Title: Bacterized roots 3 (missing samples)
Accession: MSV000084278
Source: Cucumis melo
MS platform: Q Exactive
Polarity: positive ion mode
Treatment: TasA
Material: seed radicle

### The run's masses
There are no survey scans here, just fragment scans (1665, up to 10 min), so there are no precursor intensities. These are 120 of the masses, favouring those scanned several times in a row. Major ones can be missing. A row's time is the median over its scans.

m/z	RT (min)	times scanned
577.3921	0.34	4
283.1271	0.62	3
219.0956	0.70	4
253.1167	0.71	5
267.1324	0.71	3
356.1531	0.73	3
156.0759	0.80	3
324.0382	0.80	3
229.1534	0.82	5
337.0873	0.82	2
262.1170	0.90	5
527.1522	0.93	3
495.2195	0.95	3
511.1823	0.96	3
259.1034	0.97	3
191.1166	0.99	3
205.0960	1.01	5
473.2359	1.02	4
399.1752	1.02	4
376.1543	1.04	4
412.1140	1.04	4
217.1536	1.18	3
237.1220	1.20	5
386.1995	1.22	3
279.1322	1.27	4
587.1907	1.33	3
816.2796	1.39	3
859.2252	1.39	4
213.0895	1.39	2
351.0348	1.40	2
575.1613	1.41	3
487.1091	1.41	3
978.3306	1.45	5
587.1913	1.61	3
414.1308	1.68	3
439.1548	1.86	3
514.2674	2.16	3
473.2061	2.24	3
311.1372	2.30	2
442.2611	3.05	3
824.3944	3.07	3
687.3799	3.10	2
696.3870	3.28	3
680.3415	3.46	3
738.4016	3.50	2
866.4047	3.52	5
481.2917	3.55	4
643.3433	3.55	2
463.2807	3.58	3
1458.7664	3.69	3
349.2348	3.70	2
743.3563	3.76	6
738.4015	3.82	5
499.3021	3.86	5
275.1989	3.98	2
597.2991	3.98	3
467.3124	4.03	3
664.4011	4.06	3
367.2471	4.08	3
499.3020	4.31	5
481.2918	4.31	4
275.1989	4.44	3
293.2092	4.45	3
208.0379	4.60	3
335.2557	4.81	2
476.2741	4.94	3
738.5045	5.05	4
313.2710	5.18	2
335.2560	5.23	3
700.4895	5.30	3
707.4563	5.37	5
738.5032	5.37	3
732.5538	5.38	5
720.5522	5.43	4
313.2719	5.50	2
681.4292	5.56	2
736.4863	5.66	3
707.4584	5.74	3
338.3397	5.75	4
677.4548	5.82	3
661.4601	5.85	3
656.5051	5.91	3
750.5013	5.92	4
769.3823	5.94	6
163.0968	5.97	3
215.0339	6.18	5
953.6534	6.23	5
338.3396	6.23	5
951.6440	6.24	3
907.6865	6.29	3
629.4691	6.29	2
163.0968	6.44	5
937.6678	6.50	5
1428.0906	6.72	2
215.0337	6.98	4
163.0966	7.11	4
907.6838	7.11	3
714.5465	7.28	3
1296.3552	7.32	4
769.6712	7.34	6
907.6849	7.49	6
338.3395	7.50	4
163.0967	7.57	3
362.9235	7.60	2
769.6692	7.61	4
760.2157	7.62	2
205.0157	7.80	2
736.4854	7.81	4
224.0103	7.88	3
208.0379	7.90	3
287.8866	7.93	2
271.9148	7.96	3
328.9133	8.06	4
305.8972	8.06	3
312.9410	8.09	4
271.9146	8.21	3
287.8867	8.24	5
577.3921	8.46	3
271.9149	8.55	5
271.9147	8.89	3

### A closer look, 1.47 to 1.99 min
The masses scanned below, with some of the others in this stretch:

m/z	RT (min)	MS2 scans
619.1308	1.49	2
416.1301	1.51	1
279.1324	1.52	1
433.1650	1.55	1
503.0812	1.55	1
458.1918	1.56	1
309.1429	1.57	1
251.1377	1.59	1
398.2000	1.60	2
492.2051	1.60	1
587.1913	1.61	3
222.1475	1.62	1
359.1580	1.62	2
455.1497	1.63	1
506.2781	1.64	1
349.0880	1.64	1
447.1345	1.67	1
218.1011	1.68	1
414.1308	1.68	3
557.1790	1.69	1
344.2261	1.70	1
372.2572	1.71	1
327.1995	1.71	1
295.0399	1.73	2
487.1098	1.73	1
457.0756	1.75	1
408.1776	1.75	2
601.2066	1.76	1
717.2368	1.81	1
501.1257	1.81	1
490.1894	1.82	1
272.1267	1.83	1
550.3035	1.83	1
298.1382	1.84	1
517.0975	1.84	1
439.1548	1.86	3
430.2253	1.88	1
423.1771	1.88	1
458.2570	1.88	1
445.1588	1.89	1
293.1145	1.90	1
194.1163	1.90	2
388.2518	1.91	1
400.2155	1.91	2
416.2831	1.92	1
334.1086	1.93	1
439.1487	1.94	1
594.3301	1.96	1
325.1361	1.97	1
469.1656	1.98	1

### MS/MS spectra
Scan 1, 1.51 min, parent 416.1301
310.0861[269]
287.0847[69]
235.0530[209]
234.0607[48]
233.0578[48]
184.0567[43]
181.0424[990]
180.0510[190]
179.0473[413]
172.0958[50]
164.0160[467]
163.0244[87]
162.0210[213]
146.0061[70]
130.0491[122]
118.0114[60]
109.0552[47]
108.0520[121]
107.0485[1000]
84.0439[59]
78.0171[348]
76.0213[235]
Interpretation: Small ions: 130.0491 C5H8NO3+, 107.0485 C7H7O+, 84.0439 C4H6NO+.

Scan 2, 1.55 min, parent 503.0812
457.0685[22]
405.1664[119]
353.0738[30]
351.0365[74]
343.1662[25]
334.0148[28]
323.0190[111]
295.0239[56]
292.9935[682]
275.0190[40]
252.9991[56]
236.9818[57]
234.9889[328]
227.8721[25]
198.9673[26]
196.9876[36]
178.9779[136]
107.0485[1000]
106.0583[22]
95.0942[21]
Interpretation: Mass differences fit C6H12O6 to 323.0190, C12H20O10 to 178.9779. Small ions: 107.0485 C7H7O+.

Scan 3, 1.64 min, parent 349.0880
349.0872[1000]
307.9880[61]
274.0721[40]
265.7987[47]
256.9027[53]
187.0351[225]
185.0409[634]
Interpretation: Ion C15H18NaO8+, likely [M+Na]+ of C15H18O8; structure open. (p = 0.98).
Peak formulas, by exact mass: 185.0409: C6H10NaO5+; 187.0351: C9H8NaO3+; 349.0872: C15H18NaO8+ (precursor)
Candidates for C15H18O8 [M+Na]+, with the chance of each: 0.12 Coumaroyl Hexoside, O=C(C=Cc1ccc(O)cc1)OC1OC(CO)C(O)C(O)C1O; 0.08 O=C(O)C=Cc1ccc(OC2OC(CO)C(O)C(O)C2O)cc1; 0.06 O=C(C=Cc1ccccc1O)OC1OC(CO)C(O)C(O)C1O; 0.03 O=C(O)C=Cc1ccccc1OC1OC(CO)C(O)C(O)C1O; 0.71 something else

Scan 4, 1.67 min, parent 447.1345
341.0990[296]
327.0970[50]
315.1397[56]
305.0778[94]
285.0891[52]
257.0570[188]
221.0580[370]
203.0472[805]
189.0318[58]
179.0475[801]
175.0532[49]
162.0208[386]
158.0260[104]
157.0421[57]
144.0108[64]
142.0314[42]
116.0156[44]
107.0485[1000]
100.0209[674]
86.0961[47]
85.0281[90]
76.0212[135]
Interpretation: Formula candidates: C25H23N2O4S+, score 0.57. Top candidate: [M+H]+ of C25H22N2O4S. If C25H23N2O4S+: fragment formulas: 305.0778 C19H13O4+, 162.0208 C5H8NO3S+, 158.0260 C6H8NO2S+, 157.0421 C6H9N2OS+, 144.0108 C5H6NO2S+, 142.0314 C6H8NOS+, 116.0156 C4H6NOS+, 107.0485 C7H7O+, 100.0209 C4H6NS+, 86.0961 C5H12N+, 85.0281 C4H5O2+, 76.0212 C2H6NS+.

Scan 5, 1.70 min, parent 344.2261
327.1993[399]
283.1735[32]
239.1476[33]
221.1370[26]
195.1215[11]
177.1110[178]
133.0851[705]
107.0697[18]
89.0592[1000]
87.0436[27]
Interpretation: C14H30O8, seen as [M+NH4]+; assigned to heptaethylene glycol, OCCOCCOCCOCCOCCOCCOCCO. (p = 0.96). Likely class: Organooxygen compounds.
Peak formulas, by exact mass: 89.0592: C4H9O2+ (piece *CCOCCO); 133.0851: C6H13O3+ (piece *CCOCCOCCO); 177.1110: C8H17O4+ (piece *CCOCCOCCOCCO); 327.1993: C14H31O8+
Candidates for C14H30O8 [M+NH4]+, with the chance of each: 0.96 heptaethylene glycol, OCCOCCOCCOCCOCCOCCOCCO; 0.04 something else

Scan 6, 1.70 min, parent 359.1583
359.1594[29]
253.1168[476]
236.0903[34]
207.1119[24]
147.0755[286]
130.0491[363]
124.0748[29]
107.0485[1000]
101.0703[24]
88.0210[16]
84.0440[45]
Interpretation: Ion C19H23N2O5+, likely [M+H]+ of C19H22N2O5; structure open. (p = 0.76). Likely class: Carboxylic acids and derivatives.
Peak formulas, by exact mass: 84.0440: C4H6NO+; 107.0485: C7H7O+; 130.0491: C5H8NO3+; 147.0755: C5H11N2O3+; 253.1168: C12H17N2O4+; 359.1594: C19H23N2O5+ (precursor)

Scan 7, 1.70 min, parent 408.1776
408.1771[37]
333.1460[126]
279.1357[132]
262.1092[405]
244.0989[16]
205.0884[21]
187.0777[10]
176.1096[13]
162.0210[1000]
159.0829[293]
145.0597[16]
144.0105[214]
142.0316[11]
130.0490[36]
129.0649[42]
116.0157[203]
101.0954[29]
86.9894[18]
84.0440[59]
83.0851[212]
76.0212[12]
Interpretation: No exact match. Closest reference: S-hexyl-glutathione, CCCCCCSCC(NC(=O)CCC(N)C(=O)O)C(=O)NCC(=O)O ([M+H]+ 392.1850), shifted by +15.9949 (+O). That gives C16H29N3O7S ([M+H]+). The link is tentative.
Peak formulas, by exact mass: 76.0212: C2H6NS+; 83.0851: C6H11+; 84.0440: C4H6NO+; 86.9894: C3H3OS+; 101.0954: C6H13O+; 116.0157: C4H6NOS+; 129.0649: C5H9N2O2+; 130.0490: C5H8NO3+; 144.0105: C5H6NO2S+; 145.0597: C5H9N2O3+; 159.0829: C8H15OS+; 162.0210: C5H8NO3S+; 176.1096: C8H18NOS+; 205.0884: C9H17O3S+; 262.1092: C11H20NO4S+; 279.1357: C11H23N2O4S+; 333.1460: C14H25N2O5S+; 408.1771: C16H30N3O7S+ (precursor)

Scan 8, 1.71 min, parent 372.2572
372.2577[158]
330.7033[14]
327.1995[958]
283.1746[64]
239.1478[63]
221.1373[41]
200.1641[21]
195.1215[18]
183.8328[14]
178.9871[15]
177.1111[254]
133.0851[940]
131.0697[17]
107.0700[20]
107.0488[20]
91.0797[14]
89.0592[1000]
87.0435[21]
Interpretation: Ion C16H38NO8+, likely [M+NH4]+ of C16H34O8; structure open. (p = 0.95). Likely class: Organooxygen compounds.
Peak formulas, by exact mass: 89.0592: C4H9O2+; 133.0851: C6H13O3+; 177.1111: C8H17O4+; 239.1478: C10H23O6+; 283.1746: C12H27O7+; 327.1995: C14H31O8+; 372.2577: C16H38NO8+ (precursor)
Candidates for C16H34O8 [M+NH4]+, with the chance of each: 0.20 CCOCCOCCOCCOCCOCCOCCOCCO; 0.80 something else

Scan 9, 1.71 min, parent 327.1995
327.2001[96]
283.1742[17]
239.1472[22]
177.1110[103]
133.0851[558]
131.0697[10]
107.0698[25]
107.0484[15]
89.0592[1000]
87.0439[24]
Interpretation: Comes out with scan 5, and together they fit one molecule, C14H30O8, as [M+NH4]+ there and [M+H]+ here. So this ion is probably C14H31O8+.
Peak formulas, by exact mass: 89.0592: C4H9O2+; 133.0851: C6H13O3+; 177.1110: C8H17O4+; 327.2001: C14H31O8+ (precursor)

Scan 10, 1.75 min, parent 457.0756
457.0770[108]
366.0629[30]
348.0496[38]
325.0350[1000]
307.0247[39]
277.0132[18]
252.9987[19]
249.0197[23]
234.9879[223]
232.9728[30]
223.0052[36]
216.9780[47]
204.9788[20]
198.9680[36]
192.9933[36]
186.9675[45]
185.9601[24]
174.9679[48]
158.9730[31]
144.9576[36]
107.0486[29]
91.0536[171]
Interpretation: Mass differences fit C5H8O4 to 325.0350. Small ions: 91.0536 C7H7+. Commonly read as 91.0536 (benzyl or tropylium), though other structures fit.

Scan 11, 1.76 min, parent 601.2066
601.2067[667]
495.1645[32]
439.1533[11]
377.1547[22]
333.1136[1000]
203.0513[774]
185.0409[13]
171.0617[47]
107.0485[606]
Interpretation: Ion C25H38NaO15+, likely [M+Na]+ of C25H38O15; structure open. (p = 0.99). Likely class: Organooxygen compounds.
Peak formulas, by exact mass: 107.0485: C7H7O+; 171.0617: C6H12NaO4+; 203.0513: C6H12NaO6+; 333.1136: C12H22NaO9+; 601.2067: C25H38NaO15+ (precursor)
Candidates for C25H38O15 [M+Na]+, with the chance of each: 0.11 CCC(C)(OC1OC(CO)C(O)C(O)C1O)C(O)C(=O)OCc1ccc(OC2OC(CO)C(O)C(O)C2O)cc1 (in silico); 0.03 CCC(C)(O)C(OC1OC(CO)C(O)C(O)C1O)C(=O)OCc1ccc(OC2OC(CO)C(O)C(O)C2O)cc1 (in silico); 0.86 something else

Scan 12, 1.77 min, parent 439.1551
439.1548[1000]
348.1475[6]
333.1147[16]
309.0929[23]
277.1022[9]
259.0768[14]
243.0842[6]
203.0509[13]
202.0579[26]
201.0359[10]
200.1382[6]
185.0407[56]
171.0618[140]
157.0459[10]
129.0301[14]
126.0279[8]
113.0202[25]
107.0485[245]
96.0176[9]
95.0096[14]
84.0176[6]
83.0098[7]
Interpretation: Composition C19H28NaO10+; not identified further. (p = 1.00). Likely class: Organooxygen compounds.
Peak formulas, by exact mass: 95.0096: C3H4NaO2+; 107.0485: C7H7O+; 113.0202: C3H6NaO3+; 129.0301: C7H6NaO+; 171.0618: C6H12NaO4+; 185.0407: C6H10NaO5+; 201.0359: C6H10NaO6+; 202.0579: C10H11NaO3+•; 203.0509: C6H12NaO6+; 259.0768: C9H16NaO7+; 309.0929: C13H18NaO7+; 439.1548: C19H28NaO10+ (precursor)

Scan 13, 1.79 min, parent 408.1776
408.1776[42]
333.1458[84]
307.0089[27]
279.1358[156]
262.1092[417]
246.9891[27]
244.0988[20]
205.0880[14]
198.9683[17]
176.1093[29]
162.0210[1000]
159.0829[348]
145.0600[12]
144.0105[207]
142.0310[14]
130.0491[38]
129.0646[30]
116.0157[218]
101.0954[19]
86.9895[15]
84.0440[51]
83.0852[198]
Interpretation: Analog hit: S-hexyl-glutathione | CCCCCCSCC(NC(=O)CCC(N)C(=O)O)C(=O)NCC(=O)O | [M+H]+ | delta +15.9949 | +O. So [M+H]+ of C16H29N3O7S. The scaffold is a hypothesis.
Peak formulas, by exact mass: 83.0852: C6H11+; 84.0440: C4H6NO+; 86.9895: C3H3OS+; 101.0954: C6H13O+; 116.0157: C4H6NOS+; 129.0646: C5H9N2O2+; 130.0491: C5H8NO3+; 144.0105: C5H6NO2S+; 145.0600: C5H9N2O3+; 159.0829: C8H15OS+; 162.0210: C5H8NO3S+; 176.1093: C8H18NOS+; 205.0880: C9H17O3S+; 262.1092: C11H20NO4S+; 279.1358: C11H23N2O4S+; 333.1458: C14H25N2O5S+; 408.1776: C16H30N3O7S+ (precursor)

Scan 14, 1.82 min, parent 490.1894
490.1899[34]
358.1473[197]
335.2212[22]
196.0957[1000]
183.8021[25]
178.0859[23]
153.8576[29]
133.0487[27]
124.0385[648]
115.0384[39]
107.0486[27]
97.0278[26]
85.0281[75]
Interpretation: Composition C21H32NO12+; not identified further. (p = 0.99). Likely class: Pyridines and derivatives.
Peak formulas, by exact mass: 85.0281: C4H5O2+; 124.0385: C6H6NO2+; 196.0957: C10H14NO3+; 358.1473: C16H24NO8+; 490.1899: C21H32NO12+ (precursor)

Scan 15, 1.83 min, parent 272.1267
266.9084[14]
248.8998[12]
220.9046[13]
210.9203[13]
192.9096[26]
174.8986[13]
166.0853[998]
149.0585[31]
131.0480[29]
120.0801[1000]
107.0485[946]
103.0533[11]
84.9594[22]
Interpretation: Level 2: C16H17NO3 | [M+H]+ | O=C(O)C(Cc1ccccc1)NCc1ccccc1O.
Peak formulas, by exact mass: 103.0533: C8H7+; 107.0485: C7H7O+ (piece *Cc1ccccc1O); 120.0801: C8H10N+ phenylalanine immonium; 131.0480: C9H7O+; 149.0585: C9H9O2+ (piece *C(Cc1ccccc1)C(=O)O); 166.0853: C9H12NO2+ (piece *NC(Cc1ccccc1)C(=O)O)

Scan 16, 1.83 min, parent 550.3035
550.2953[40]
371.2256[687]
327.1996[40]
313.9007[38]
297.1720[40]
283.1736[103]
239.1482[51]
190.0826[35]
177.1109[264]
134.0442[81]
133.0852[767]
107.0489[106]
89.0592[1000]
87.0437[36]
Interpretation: Ion C22H48NO14+, likely [M+NH4]+ of C22H44O14; structure open. (p = 0.98). Likely class: Organooxygen compounds.
Peak formulas, by exact mass: 89.0592: C4H9O2+; 107.0489: C7H7O+; 133.0852: C6H13O3+; 177.1109: C8H17O4+; 239.1482: C10H23O6+; 283.1736: C12H27O7+; 327.1996: C14H31O8+; 371.2256: C16H35O9+
Candidates for C22H44O14 [M+NH4]+, with the chance of each: 0.20 OCCOCCOCCOCCOCCOCCOCCOCCOC1OC(CO)C(O)C(O)C1O (in silico); 0.80 something else

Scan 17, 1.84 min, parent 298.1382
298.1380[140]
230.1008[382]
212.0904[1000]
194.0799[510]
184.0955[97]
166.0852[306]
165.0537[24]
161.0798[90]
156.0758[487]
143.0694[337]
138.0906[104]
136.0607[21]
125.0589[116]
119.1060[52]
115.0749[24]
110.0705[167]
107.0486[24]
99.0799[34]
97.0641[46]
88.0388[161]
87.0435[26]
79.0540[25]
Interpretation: Formula candidates: C13H20N3O5+, score 0.74. Top candidate: [M+H]+ of C13H19N3O5. If C13H20N3O5+: fragments: 230.1008 C10H16NO5+, 212.0904 C10H14NO4+, 194.0799 C10H12NO3+, 184.0955 C9H14NO3+, 166.0852 C9H12NO2+, 161.0798 C7H13O4+, 156.0758 C6H10N3O2+, 143.0694 C7H11O3+, 138.0906 C8H12NO+, 125.0589 C7H9O2+, 119.1060 C6H15O2+, 110.0705 C5H8N3+, 97.0641 C6H9O+, 88.0388 C3H6NO2+.

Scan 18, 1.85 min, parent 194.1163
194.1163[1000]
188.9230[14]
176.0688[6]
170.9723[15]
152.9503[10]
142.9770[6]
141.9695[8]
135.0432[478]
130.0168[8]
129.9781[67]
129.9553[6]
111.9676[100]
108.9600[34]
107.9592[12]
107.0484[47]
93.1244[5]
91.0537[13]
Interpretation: Composition C11H16NO2+; not identified further. (p = 1.00).
Peak formulas, by exact mass: 107.0484: C7H7O+; 135.0432: C8H7O2+; 194.1163: C11H16NO2+ (precursor)
Candidates for C11H16NO2 [M]+, with the chance of each: 0.37 (4-carboxyphenyl)methyl-trimethylazanium, C[N+](C)(C)Cc1ccc(C(=O)O)cc1; 0.63 something else

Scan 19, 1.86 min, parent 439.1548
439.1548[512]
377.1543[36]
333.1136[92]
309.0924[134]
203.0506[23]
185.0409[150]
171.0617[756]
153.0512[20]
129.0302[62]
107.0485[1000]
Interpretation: Composition C19H28NaO10+; not identified further. (p = 1.00). Likely class: Organooxygen compounds.
Peak formulas, by exact mass: 107.0485: C7H7O+; 129.0302: C7H6NaO+; 171.0617: C6H12NaO4+; 185.0409: C6H10NaO5+; 309.0924: C13H18NaO7+; 333.1136: C12H22NaO9+; 439.1548: C19H28NaO10+ (precursor)

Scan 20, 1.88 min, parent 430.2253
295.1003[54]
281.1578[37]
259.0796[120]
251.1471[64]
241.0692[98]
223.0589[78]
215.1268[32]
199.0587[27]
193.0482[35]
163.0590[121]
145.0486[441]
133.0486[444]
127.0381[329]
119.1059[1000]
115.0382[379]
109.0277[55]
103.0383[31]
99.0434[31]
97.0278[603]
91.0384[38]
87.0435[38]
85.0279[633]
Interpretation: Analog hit: 3-Hexenylvicianoside | CCC=CCCOC1OC(COC2OCC(O)C(O)C2O)C(O)C(O)C1O | [M+NH4]+ | delta +18.0106 | +H2O. Ion formula C17H36NO11+. The link is tentative.
Peak formulas, by exact mass: 85.0279: C4H5O2+; 87.0435: C4H7O2+; 91.0384: C3H7O3+; 97.0278: C5H5O2+; 99.0434: C5H7O2+; 103.0383: C4H7O3+; 109.0277: C6H5O2+; 115.0382: C5H7O3+; 119.1059: C6H15O2+; 127.0381: C6H7O3+; 133.0486: C5H9O4+; 145.0486: C6H9O4+; 163.0590: C6H11O5+; 193.0482: C10H9O4+; 199.0587: C9H11O5+; 215.1268: C11H19O4+; 223.0589: C11H11O5+; 251.1471: C11H23O6+; 281.1578: C12H25O7+

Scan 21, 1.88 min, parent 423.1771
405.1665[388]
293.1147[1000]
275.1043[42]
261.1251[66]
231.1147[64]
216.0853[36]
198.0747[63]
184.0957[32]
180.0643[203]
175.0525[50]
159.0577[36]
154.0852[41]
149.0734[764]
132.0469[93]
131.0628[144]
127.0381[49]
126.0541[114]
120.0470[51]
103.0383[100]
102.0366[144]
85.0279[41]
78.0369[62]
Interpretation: Ion C17H31N2O8S+, likely [M+H]+ of C17H30N2O8S; structure open. (p = 0.99).
Peak formulas, by exact mass: 78.0369: C2H8NS+; 85.0279: C4H5O2+; 102.0366: C4H8NS+; 103.0383: C4H7O3+; 120.0470: C4H10NOS+; 126.0541: C6H8NO2+; 127.0381: C6H7O3+; 131.0628: C5H11N2S+; 132.0469: C5H10NOS+; 149.0734: C5H13N2OS+; 154.0852: C8H12NO2+; 180.0643: C9H10NO3+; 198.0747: C9H12NO4+; 231.1147: C10H19N2O2S+; 261.1251: C11H21N2O3S+; 275.1043: C11H19N2O4S+; 293.1147: C11H21N2O5S+; 405.1665: C17H29N2O7S+
Candidates for C17H30N2O8S [M+H]+, with the chance of each: 0.11 CC(C)(CO)C(O)C(=O)NCCC(=O)NCCSC(=O)CC(O)CCC(=O)O; 0.05 CC(O)(CC(=O)O)CC(=O)SCCNC(=O)CCNC(=O)C(O)C(C)(C)CO (in silico); 0.84 something else

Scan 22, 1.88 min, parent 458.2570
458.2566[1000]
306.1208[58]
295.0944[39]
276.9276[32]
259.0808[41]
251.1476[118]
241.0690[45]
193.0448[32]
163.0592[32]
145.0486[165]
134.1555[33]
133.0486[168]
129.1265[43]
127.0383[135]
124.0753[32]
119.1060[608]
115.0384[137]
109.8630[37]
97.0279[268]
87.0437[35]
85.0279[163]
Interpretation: Ion C19H40NO11+, likely [M+NH4]+ of C19H36O11; structure open. (p = 0.96).
Peak formulas, by exact mass: 85.0279: C4H5O2+; 87.0437: C4H7O2+; 97.0279: C5H5O2+; 115.0384: C5H7O3+; 119.1060: C6H15O2+; 127.0383: C6H7O3+; 129.1265: C8H17O+; 133.0486: C5H9O4+; 145.0486: C6H9O4+; 163.0592: C6H11O5+; 241.0690: C11H13O6+; 251.1476: C11H23O6+; 458.2566: C19H40NO11+ (precursor)

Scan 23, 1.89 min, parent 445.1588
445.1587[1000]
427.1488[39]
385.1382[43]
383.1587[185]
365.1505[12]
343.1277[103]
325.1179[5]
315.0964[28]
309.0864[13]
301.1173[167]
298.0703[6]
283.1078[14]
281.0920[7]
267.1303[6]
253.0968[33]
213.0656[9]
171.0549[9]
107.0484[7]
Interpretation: Elutes with scan 21, and the two masses fit one molecule, C17H30N2O8S, as [M+H]+ there and [M+Na]+ here. The ion is then C17H30N2NaO8S+.
Peak formulas, by exact mass: 253.0968: C10H18N2NaO2S+; 281.0920: C11H18N2NaO3S+; 283.1078: C11H20N2NaO3S+; 309.0864: C12H18N2NaO4S+; 315.0964: C11H20N2NaO5S+; 343.1277: C13H24N2NaO5S+; 383.1587: C16H28N2NaO5S+; 385.1382: C15H26N2NaO6S+; 427.1488: C17H28N2NaO7S+; 445.1587: C17H30N2NaO8S+ (precursor)

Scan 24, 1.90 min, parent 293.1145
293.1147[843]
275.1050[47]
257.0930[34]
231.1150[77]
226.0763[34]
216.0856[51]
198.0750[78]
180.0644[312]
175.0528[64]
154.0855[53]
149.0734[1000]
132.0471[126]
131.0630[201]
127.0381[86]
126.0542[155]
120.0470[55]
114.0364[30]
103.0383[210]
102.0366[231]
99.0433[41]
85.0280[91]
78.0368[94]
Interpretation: Composition C11H21N2O5S+; not identified further. (p = 0.91).
Peak formulas, by exact mass: 78.0368: C2H8NS+; 85.0280: C4H5O2+; 99.0433: C5H7O2+; 102.0366: C4H8NS+; 103.0383: C4H7O3+; 120.0470: C4H10NOS+; 126.0542: C6H8NO2+; 127.0381: C6H7O3+; 131.0630: C5H11N2S+; 132.0471: C5H10NOS+; 149.0734: C5H13N2OS+; 154.0855: C8H12NO2+; 175.0528: C6H11N2O2S+; 180.0644: C9H10NO3+; 198.0750: C9H12NO4+; 216.0856: C9H14NO5+; 231.1150: C10H19N2O2S+; 275.1050: C11H19N2O4S+; 293.1147: C11H21N2O5S+ (precursor)

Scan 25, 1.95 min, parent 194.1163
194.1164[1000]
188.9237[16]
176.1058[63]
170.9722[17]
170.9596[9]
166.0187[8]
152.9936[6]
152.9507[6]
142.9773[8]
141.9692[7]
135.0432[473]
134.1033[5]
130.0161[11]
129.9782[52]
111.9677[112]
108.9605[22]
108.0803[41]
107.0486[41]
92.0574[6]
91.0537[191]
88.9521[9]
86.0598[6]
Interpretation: Composition C11H16NO2+; not identified further. (p = 1.00).
Peak formulas, by exact mass: 91.0537: C7H7+; 107.0486: C7H7O+; 108.0803: C7H10N+; 135.0432: C8H7O2+; 176.1058: C11H14NO+; 194.1164: C11H16NO2+ (precursor)
Candidates for C11H16NO2 [M]+, with the chance of each: 0.06 benzyl-(carboxymethyl)-dimethylazanium, C[N+](C)(CC(=O)O)Cc1ccccc1; 0.04 (4-carboxyphenyl)methyl-trimethylazanium, C[N+](C)(C)Cc1ccc(C(=O)O)cc1; 0.90 something else

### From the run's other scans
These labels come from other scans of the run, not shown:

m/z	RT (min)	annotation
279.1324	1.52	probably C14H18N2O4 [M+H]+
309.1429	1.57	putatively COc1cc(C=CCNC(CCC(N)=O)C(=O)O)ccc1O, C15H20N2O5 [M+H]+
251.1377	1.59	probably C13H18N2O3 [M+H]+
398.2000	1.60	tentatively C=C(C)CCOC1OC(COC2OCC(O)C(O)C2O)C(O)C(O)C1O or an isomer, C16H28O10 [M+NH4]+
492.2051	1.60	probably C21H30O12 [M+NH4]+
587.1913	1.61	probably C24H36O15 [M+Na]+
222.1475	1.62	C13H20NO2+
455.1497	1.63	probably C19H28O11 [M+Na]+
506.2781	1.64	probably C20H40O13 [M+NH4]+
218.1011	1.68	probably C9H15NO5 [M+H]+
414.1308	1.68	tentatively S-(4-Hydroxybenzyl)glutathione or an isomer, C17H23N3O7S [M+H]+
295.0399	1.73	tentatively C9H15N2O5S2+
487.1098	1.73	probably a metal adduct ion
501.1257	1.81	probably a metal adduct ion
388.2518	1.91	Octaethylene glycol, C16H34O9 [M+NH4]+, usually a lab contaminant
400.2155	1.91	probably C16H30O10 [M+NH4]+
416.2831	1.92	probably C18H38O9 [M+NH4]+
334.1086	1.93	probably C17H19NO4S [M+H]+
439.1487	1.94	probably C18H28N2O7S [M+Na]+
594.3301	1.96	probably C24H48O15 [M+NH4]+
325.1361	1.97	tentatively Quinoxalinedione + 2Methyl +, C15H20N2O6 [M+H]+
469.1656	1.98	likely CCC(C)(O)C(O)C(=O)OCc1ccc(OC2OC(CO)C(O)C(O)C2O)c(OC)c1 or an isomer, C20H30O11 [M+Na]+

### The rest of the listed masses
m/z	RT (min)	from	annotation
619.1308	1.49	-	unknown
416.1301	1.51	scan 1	unknown
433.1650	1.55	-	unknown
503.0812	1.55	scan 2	unknown
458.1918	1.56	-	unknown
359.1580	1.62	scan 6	probably C19H22N2O5 [M+H]+
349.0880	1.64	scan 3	probably C15H18O8 [M+Na]+
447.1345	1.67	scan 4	unknown
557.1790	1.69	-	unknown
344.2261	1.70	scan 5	heptaethylene glycol, C14H30O8 [M+NH4]+, usually a lab contaminant
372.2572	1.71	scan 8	probably C16H34O8 [M+NH4]+
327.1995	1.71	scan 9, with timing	probably [M+H]+ of the molecule that gives 344.2261 (heptaethylene glycol), usually a lab contaminant
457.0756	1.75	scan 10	unknown
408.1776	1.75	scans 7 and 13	probably C16H29N3O7S [M+H]+
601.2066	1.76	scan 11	probably C25H38O15 [M+Na]+
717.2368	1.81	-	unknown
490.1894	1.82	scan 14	C21H32NO12+
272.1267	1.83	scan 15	putatively O=C(O)C(Cc1ccccc1)NCc1ccccc1O, C16H17NO3 [M+H]+
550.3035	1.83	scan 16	probably C22H44O14 [M+NH4]+
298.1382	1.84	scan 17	unknown
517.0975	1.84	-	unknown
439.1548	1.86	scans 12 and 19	C19H28NaO10+
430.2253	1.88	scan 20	C17H36NO11+
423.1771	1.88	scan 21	probably C17H30N2O8S [M+H]+
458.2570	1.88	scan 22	probably C19H36O11 [M+NH4]+
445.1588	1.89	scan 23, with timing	probably [M+Na]+ of the molecule that gives 423.1771 (C17H30N2O8S)
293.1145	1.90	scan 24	C11H21N2O5S+
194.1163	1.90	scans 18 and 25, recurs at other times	C11H16NO2+ (perhaps background, or a peak's tail)

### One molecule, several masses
- At 1.70 min, 2 masses probably come from one molecule, heptaethylene glycol (C14H30O8), usually a lab contaminant: 344.2261 [M+NH4]+ and 327.1995 [M+H]+.
- At 1.88 min, 2 masses probably come from one molecule, C17H30N2O8S: 423.1771 [M+H]+ and 445.1588 [M+Na]+.